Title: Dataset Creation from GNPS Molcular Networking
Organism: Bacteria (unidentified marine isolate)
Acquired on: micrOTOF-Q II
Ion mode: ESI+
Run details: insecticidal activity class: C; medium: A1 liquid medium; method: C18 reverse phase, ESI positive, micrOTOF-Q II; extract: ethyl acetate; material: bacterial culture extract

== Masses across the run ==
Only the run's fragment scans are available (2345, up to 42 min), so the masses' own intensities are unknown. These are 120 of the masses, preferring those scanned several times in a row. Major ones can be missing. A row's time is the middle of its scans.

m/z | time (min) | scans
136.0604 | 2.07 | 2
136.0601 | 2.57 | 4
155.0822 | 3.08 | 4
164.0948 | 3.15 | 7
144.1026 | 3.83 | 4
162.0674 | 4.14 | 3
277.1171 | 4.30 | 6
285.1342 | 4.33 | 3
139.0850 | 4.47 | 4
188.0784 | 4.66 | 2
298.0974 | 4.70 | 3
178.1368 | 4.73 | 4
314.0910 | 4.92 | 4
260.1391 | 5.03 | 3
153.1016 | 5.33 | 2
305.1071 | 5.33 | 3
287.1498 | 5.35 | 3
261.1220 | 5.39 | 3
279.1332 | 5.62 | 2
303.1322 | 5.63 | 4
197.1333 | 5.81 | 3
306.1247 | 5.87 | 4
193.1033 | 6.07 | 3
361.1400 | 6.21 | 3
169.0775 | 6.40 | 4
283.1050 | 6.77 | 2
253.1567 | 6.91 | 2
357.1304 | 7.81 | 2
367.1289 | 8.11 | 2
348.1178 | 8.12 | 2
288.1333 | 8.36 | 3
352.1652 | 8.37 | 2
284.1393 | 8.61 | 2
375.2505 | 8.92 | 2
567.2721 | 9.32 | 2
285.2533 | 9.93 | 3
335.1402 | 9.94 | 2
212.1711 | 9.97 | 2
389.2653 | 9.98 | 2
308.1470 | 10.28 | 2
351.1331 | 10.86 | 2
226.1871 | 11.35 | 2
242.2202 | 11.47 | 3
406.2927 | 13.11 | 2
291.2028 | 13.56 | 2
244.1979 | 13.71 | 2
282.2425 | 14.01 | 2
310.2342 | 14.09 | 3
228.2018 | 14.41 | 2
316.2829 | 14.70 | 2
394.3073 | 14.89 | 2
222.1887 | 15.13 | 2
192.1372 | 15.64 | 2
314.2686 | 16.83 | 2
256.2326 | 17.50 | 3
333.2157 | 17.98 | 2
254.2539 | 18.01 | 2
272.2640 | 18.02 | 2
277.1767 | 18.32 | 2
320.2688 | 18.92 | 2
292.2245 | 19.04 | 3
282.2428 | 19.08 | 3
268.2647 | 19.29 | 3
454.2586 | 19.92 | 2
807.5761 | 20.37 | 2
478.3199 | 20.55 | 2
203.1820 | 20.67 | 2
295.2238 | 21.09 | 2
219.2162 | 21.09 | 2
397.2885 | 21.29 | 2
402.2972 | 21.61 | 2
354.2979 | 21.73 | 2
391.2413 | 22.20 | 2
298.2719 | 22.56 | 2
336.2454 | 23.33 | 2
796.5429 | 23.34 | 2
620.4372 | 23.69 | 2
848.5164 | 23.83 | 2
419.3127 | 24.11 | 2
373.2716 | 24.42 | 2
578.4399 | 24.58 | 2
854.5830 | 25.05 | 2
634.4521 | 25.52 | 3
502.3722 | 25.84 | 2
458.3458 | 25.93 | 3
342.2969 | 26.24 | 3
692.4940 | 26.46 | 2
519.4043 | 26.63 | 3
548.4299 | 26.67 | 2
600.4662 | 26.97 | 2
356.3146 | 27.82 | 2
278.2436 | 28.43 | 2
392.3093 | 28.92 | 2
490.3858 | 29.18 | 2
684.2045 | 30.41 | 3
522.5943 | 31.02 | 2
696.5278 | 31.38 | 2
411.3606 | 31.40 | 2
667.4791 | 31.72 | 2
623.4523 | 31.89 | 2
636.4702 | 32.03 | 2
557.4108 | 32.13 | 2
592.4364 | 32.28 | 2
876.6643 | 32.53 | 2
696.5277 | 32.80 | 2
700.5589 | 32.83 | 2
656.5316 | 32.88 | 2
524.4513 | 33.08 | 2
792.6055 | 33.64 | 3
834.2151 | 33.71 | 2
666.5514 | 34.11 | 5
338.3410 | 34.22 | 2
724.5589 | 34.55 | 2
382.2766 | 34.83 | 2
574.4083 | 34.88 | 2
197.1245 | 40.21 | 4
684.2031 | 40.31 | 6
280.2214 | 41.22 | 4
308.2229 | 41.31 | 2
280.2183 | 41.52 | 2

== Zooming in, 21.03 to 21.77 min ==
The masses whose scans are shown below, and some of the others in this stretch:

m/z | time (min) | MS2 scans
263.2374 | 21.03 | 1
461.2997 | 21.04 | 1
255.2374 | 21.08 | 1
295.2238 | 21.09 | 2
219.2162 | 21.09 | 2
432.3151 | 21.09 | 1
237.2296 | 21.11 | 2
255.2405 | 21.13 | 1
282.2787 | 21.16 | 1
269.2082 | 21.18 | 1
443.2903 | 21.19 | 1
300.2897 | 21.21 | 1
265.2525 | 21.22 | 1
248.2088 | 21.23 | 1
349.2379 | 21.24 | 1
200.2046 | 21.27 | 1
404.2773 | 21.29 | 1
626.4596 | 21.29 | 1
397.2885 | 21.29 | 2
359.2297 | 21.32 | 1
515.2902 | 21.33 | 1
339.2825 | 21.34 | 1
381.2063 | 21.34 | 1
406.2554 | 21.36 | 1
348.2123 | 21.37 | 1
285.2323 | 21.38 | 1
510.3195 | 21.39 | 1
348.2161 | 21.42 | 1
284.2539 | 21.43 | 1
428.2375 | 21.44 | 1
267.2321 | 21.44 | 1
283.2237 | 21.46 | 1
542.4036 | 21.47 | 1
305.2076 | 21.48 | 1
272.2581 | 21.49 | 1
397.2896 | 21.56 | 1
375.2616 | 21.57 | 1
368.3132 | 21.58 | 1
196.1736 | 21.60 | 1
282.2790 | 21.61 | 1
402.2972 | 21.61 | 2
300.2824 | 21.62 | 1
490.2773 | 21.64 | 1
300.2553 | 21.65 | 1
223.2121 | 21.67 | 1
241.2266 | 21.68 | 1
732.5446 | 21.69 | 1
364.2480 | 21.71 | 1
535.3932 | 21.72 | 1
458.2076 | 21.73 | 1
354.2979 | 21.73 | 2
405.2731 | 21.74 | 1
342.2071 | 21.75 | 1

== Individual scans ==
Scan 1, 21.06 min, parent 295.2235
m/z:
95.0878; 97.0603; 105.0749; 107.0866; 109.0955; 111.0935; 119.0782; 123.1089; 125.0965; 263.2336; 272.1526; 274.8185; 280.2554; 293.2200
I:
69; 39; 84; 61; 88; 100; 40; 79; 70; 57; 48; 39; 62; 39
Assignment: Fragments with one fitting formula: 107.0866 C8H11+.

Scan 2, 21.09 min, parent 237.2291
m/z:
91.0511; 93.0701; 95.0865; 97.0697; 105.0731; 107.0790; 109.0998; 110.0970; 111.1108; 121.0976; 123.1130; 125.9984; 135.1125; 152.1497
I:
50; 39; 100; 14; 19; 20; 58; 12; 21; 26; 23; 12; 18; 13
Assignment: Not annotated.

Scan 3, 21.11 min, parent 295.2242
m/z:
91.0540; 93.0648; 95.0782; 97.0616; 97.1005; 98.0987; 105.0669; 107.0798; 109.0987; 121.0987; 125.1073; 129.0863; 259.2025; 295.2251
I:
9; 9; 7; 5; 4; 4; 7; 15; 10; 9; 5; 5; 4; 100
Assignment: Precursor loses 2 H2O to 259.2025. Fragments with one fitting formula: 97.1005 C7H13+.

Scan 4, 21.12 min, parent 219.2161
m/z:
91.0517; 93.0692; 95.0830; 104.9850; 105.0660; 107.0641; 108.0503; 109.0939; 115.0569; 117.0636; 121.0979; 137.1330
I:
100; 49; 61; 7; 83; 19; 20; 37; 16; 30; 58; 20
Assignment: Unassigned.

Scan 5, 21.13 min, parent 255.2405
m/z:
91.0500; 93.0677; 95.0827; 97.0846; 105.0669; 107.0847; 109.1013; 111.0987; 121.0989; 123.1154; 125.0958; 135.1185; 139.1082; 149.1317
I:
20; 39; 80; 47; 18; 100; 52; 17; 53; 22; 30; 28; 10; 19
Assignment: Fragments with one fitting formula: 109.1013 C8H13+.

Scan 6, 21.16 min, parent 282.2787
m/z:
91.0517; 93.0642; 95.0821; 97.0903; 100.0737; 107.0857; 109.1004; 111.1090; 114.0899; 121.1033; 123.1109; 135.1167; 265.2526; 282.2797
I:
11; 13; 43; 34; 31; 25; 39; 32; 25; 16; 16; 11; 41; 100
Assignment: The ion is C18H36NO+. Another ion of the same compound would help confirm this.

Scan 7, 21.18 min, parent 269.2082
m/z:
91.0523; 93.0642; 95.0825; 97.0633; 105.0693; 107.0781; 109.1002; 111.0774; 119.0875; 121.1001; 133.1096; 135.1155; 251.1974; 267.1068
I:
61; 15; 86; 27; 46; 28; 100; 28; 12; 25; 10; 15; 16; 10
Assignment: Precursor loses H2O to 251.1974.

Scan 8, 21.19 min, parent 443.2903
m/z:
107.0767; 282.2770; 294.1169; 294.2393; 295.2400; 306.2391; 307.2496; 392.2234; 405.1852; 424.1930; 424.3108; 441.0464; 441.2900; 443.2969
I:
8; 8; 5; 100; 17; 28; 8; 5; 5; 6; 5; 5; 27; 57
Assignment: Formula candidates: C26H39N2O4+, score 0.10.

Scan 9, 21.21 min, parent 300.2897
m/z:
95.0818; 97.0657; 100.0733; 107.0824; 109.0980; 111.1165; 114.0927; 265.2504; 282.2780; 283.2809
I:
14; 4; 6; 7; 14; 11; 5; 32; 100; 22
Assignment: C18H38NO2+; most likely C18H37NO2 as [M+H]+. No structure assigned. (p = 0.90).
Annotated peaks:
  97.0657 C6H9O+
  111.1165 C8H15+ (loss of C10H23NO2)
  114.0927 C6H12NO+ (loss of C12H26O)
  265.2504 C18H33O+ (loss of H2O + NH3)
  282.2780 C18H36NO+ (loss of H2O)

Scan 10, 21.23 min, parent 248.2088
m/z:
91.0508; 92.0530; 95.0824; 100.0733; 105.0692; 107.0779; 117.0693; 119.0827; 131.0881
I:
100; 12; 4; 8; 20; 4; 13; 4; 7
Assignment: Unassigned.

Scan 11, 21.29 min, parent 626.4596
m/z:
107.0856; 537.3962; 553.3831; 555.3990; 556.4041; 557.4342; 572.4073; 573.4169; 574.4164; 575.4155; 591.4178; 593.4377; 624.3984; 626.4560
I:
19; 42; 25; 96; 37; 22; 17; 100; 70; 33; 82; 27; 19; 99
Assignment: Precursor loses H2O + NH3 to 591.4178. Fragments with one fitting formula: 107.0856 C8H11+.

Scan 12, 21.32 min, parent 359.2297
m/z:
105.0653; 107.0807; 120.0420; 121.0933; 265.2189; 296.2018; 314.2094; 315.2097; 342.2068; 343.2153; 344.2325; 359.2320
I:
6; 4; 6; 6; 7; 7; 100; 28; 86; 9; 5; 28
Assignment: Formula candidates: C21H31N2O3+, score 0.38. Precursor loses CH3NO to 314.2094.

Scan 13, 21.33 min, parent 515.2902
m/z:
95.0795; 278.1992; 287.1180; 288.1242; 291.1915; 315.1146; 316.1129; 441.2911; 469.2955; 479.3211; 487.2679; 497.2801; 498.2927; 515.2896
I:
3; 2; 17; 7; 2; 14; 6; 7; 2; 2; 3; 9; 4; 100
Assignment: Precursor loses H2O to 497.2801, C2H2O3 to 441.2911.

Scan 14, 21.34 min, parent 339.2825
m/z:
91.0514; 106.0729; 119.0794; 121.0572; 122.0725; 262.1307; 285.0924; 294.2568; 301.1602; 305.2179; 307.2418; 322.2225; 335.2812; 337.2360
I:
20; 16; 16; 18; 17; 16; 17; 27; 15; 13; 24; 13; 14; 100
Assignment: Precursor loses CH3NO to 294.2568. Fragments with one fitting formula: 119.0794 C4H11N2O2+.

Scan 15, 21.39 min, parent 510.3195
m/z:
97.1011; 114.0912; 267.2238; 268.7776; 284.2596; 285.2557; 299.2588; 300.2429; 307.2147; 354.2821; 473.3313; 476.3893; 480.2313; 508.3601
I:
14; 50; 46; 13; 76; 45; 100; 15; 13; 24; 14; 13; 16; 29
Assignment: Fragments with one fitting formula: 97.1011 C7H13+.

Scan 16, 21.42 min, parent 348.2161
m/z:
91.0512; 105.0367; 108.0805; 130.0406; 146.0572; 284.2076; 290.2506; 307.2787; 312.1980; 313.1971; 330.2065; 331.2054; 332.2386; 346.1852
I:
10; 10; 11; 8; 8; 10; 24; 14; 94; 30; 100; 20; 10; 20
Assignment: Tentative composition C20H30NO4+. (p = 0.70).
Annotated peaks:
  108.0805 C7H10N+
  312.1980 C20H26NO2+ (loss of 2 H2O)
  330.2065 C20H28NO3+ (loss of H2O)

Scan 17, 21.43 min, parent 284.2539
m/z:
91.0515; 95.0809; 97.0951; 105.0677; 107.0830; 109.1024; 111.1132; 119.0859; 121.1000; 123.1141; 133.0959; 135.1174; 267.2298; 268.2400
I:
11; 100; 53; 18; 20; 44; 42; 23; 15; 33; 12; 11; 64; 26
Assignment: No annotation.

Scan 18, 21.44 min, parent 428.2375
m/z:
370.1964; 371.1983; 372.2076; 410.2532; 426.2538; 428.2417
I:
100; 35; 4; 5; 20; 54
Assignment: Formula candidates: C24H34N3O2S+, score 0.12.

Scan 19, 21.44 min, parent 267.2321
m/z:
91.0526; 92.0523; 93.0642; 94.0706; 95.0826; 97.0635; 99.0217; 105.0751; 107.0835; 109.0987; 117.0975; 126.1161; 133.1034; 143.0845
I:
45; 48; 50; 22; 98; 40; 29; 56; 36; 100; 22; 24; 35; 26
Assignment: C17H31O2+; most likely C17H30O2 as [M+H]+. No structure assigned. Some main peaks are unassigned, so the spectrum may be mixed.

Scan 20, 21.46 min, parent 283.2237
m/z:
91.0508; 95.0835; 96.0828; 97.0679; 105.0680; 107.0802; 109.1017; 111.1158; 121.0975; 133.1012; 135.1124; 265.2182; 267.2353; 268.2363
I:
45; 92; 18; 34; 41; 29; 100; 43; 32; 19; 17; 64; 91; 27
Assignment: Fragments with one fitting formula: 111.1158 C8H15+, 109.1017 C8H13+.

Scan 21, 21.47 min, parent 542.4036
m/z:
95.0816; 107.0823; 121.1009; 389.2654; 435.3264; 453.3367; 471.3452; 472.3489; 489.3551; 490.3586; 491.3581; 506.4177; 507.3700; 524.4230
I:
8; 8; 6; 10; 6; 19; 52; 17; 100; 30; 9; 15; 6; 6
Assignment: Tentative composition C30H56NO7+. (p = 0.84).
Annotated peaks:
  121.1009 C9H13+
  435.3264 C23H47O7+ (loss of C7H9N)
  453.3367 C30H45O3+
  471.3452 C30H47O4+
  489.3551 C30H49O5+ (loss of 2 H2O + NH3)
  507.3700 C30H51O6+ (loss of H2O + NH3)

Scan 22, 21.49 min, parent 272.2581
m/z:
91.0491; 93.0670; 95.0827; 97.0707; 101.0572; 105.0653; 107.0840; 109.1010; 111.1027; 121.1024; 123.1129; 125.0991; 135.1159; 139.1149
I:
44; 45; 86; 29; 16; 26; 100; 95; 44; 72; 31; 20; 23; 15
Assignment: Tentative composition C16H34NO2+. (p = 0.89).
Annotated peaks:
  107.0840 C8H11+
  109.1010 C8H13+
  121.1024 C9H13+
  135.1159 C10H15+

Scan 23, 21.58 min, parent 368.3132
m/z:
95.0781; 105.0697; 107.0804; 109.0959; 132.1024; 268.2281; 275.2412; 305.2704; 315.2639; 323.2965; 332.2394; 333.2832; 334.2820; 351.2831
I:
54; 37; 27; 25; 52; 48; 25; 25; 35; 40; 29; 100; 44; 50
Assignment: Precursor loses NH3 to 351.2831.

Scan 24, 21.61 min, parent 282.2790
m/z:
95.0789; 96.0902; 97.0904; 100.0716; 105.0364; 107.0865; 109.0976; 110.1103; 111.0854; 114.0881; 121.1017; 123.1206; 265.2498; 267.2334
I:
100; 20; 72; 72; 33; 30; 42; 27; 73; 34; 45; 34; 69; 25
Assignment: Precursor loses NH3 to 265.2498.

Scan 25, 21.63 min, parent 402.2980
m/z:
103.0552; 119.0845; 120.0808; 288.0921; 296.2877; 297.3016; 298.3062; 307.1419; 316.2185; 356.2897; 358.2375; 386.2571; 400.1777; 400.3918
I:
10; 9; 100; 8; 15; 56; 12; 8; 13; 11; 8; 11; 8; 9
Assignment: Formula candidates: C25H40NO3+, score 0.46. Precursor loses CH2O2 to 356.2897.

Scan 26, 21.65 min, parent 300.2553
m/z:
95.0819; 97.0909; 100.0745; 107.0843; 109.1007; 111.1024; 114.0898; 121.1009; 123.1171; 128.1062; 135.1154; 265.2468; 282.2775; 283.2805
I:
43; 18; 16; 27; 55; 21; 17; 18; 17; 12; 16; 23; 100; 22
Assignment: Fragments with one fitting formula: 123.1171 C9H15+.

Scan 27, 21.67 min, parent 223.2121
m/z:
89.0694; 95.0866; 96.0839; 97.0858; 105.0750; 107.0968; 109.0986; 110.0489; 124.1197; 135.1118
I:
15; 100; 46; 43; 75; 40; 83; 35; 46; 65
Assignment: No confident match or formula.

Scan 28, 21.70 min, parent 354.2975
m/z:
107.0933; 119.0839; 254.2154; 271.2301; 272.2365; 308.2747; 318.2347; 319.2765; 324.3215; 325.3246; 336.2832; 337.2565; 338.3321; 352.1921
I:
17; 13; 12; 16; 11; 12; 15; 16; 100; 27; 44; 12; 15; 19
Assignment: Precursor loses H2O to 336.2832.

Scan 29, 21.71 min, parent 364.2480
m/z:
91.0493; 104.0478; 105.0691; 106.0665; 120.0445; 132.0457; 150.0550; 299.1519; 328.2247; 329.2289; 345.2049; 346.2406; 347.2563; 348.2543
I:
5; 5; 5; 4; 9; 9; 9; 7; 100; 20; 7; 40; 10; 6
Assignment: C21H34NO4+; most likely C21H33NO4 as [M+H]+. No structure assigned. (p = 0.84).
Annotated peaks:
  104.0478 C7H6N+
  105.0691 C8H9+
  106.0665 C7H8N+
  120.0445 C7H6NO+
  150.0550 C8H8NO2+
  328.2247 C21H30NO2+ (loss of 2 H2O)

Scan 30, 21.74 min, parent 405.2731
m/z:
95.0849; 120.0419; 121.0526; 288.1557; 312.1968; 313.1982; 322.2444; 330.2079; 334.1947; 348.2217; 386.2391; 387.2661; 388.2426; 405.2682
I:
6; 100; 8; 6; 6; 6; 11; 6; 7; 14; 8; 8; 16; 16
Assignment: Tentative composition C23H37N2O4+. Another ion of the same compound would help confirm this. (p = 0.79).
Annotated peaks:
  95.0849 C7H11+
  288.1557 C17H22NO3+ (loss of C6H15NO)
  312.1968 C20H26NO2+
  387.2661 C23H35N2O3+ (loss of H2O)
  388.2426 C23H34NO4+ (loss of NH3)
  405.2682 precursor

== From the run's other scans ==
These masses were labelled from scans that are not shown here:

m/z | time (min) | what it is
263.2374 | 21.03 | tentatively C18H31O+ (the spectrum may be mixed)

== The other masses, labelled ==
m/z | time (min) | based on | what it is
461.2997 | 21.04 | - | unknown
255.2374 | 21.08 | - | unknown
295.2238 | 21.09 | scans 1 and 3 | unknown
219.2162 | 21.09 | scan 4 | unknown
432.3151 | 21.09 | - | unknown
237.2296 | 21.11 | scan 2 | unknown
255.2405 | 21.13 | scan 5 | unknown
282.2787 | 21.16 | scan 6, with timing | probably [M+H-H2O]+ of the molecule that gives 300.2897 (C18H37NO2)
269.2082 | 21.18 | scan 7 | unknown
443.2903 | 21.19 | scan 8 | unknown
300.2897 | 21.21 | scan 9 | probably C18H37NO2 [M+H]+
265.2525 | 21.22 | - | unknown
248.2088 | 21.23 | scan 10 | unknown
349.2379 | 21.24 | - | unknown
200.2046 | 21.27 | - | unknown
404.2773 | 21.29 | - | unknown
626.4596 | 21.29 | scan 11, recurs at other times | unknown (perhaps background, or a peak's tail)
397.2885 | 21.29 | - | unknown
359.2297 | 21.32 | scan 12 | unknown
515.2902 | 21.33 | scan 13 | unknown
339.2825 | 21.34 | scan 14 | unknown
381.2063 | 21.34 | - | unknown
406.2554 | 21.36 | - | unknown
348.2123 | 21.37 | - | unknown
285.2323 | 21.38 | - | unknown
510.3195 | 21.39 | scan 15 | unknown
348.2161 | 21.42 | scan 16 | tentatively C20H30NO4+
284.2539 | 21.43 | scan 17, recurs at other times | unknown (perhaps background, or a peak's tail)
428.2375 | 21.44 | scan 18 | unknown
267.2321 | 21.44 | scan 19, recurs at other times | probably C17H30O2 [M+H]+ (the spectrum may be mixed) (perhaps background, or a peak's tail)
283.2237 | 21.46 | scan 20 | unknown
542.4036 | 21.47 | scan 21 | tentatively C30H56NO7+
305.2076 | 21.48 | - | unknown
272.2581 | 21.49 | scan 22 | tentatively C16H34NO2+
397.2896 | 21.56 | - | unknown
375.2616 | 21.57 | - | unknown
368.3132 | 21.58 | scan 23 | unknown
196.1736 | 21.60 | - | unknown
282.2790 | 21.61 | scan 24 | unknown
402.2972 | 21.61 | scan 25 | unknown
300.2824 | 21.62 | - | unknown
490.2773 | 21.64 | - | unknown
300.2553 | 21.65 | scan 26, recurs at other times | unknown (perhaps background, or a peak's tail)
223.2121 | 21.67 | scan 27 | unknown
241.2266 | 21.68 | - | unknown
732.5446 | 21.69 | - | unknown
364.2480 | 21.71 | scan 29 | probably C21H33NO4 [M+H]+
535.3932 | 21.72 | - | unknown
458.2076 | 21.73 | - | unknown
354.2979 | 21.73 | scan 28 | unknown
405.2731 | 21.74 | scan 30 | tentatively C23H37N2O4+
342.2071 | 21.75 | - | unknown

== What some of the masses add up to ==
- At 21.21 min, 2 masses probably come from one molecule, C18H37NO2: 300.2897 [M+H]+ and 282.2787 [M+H-H2O]+.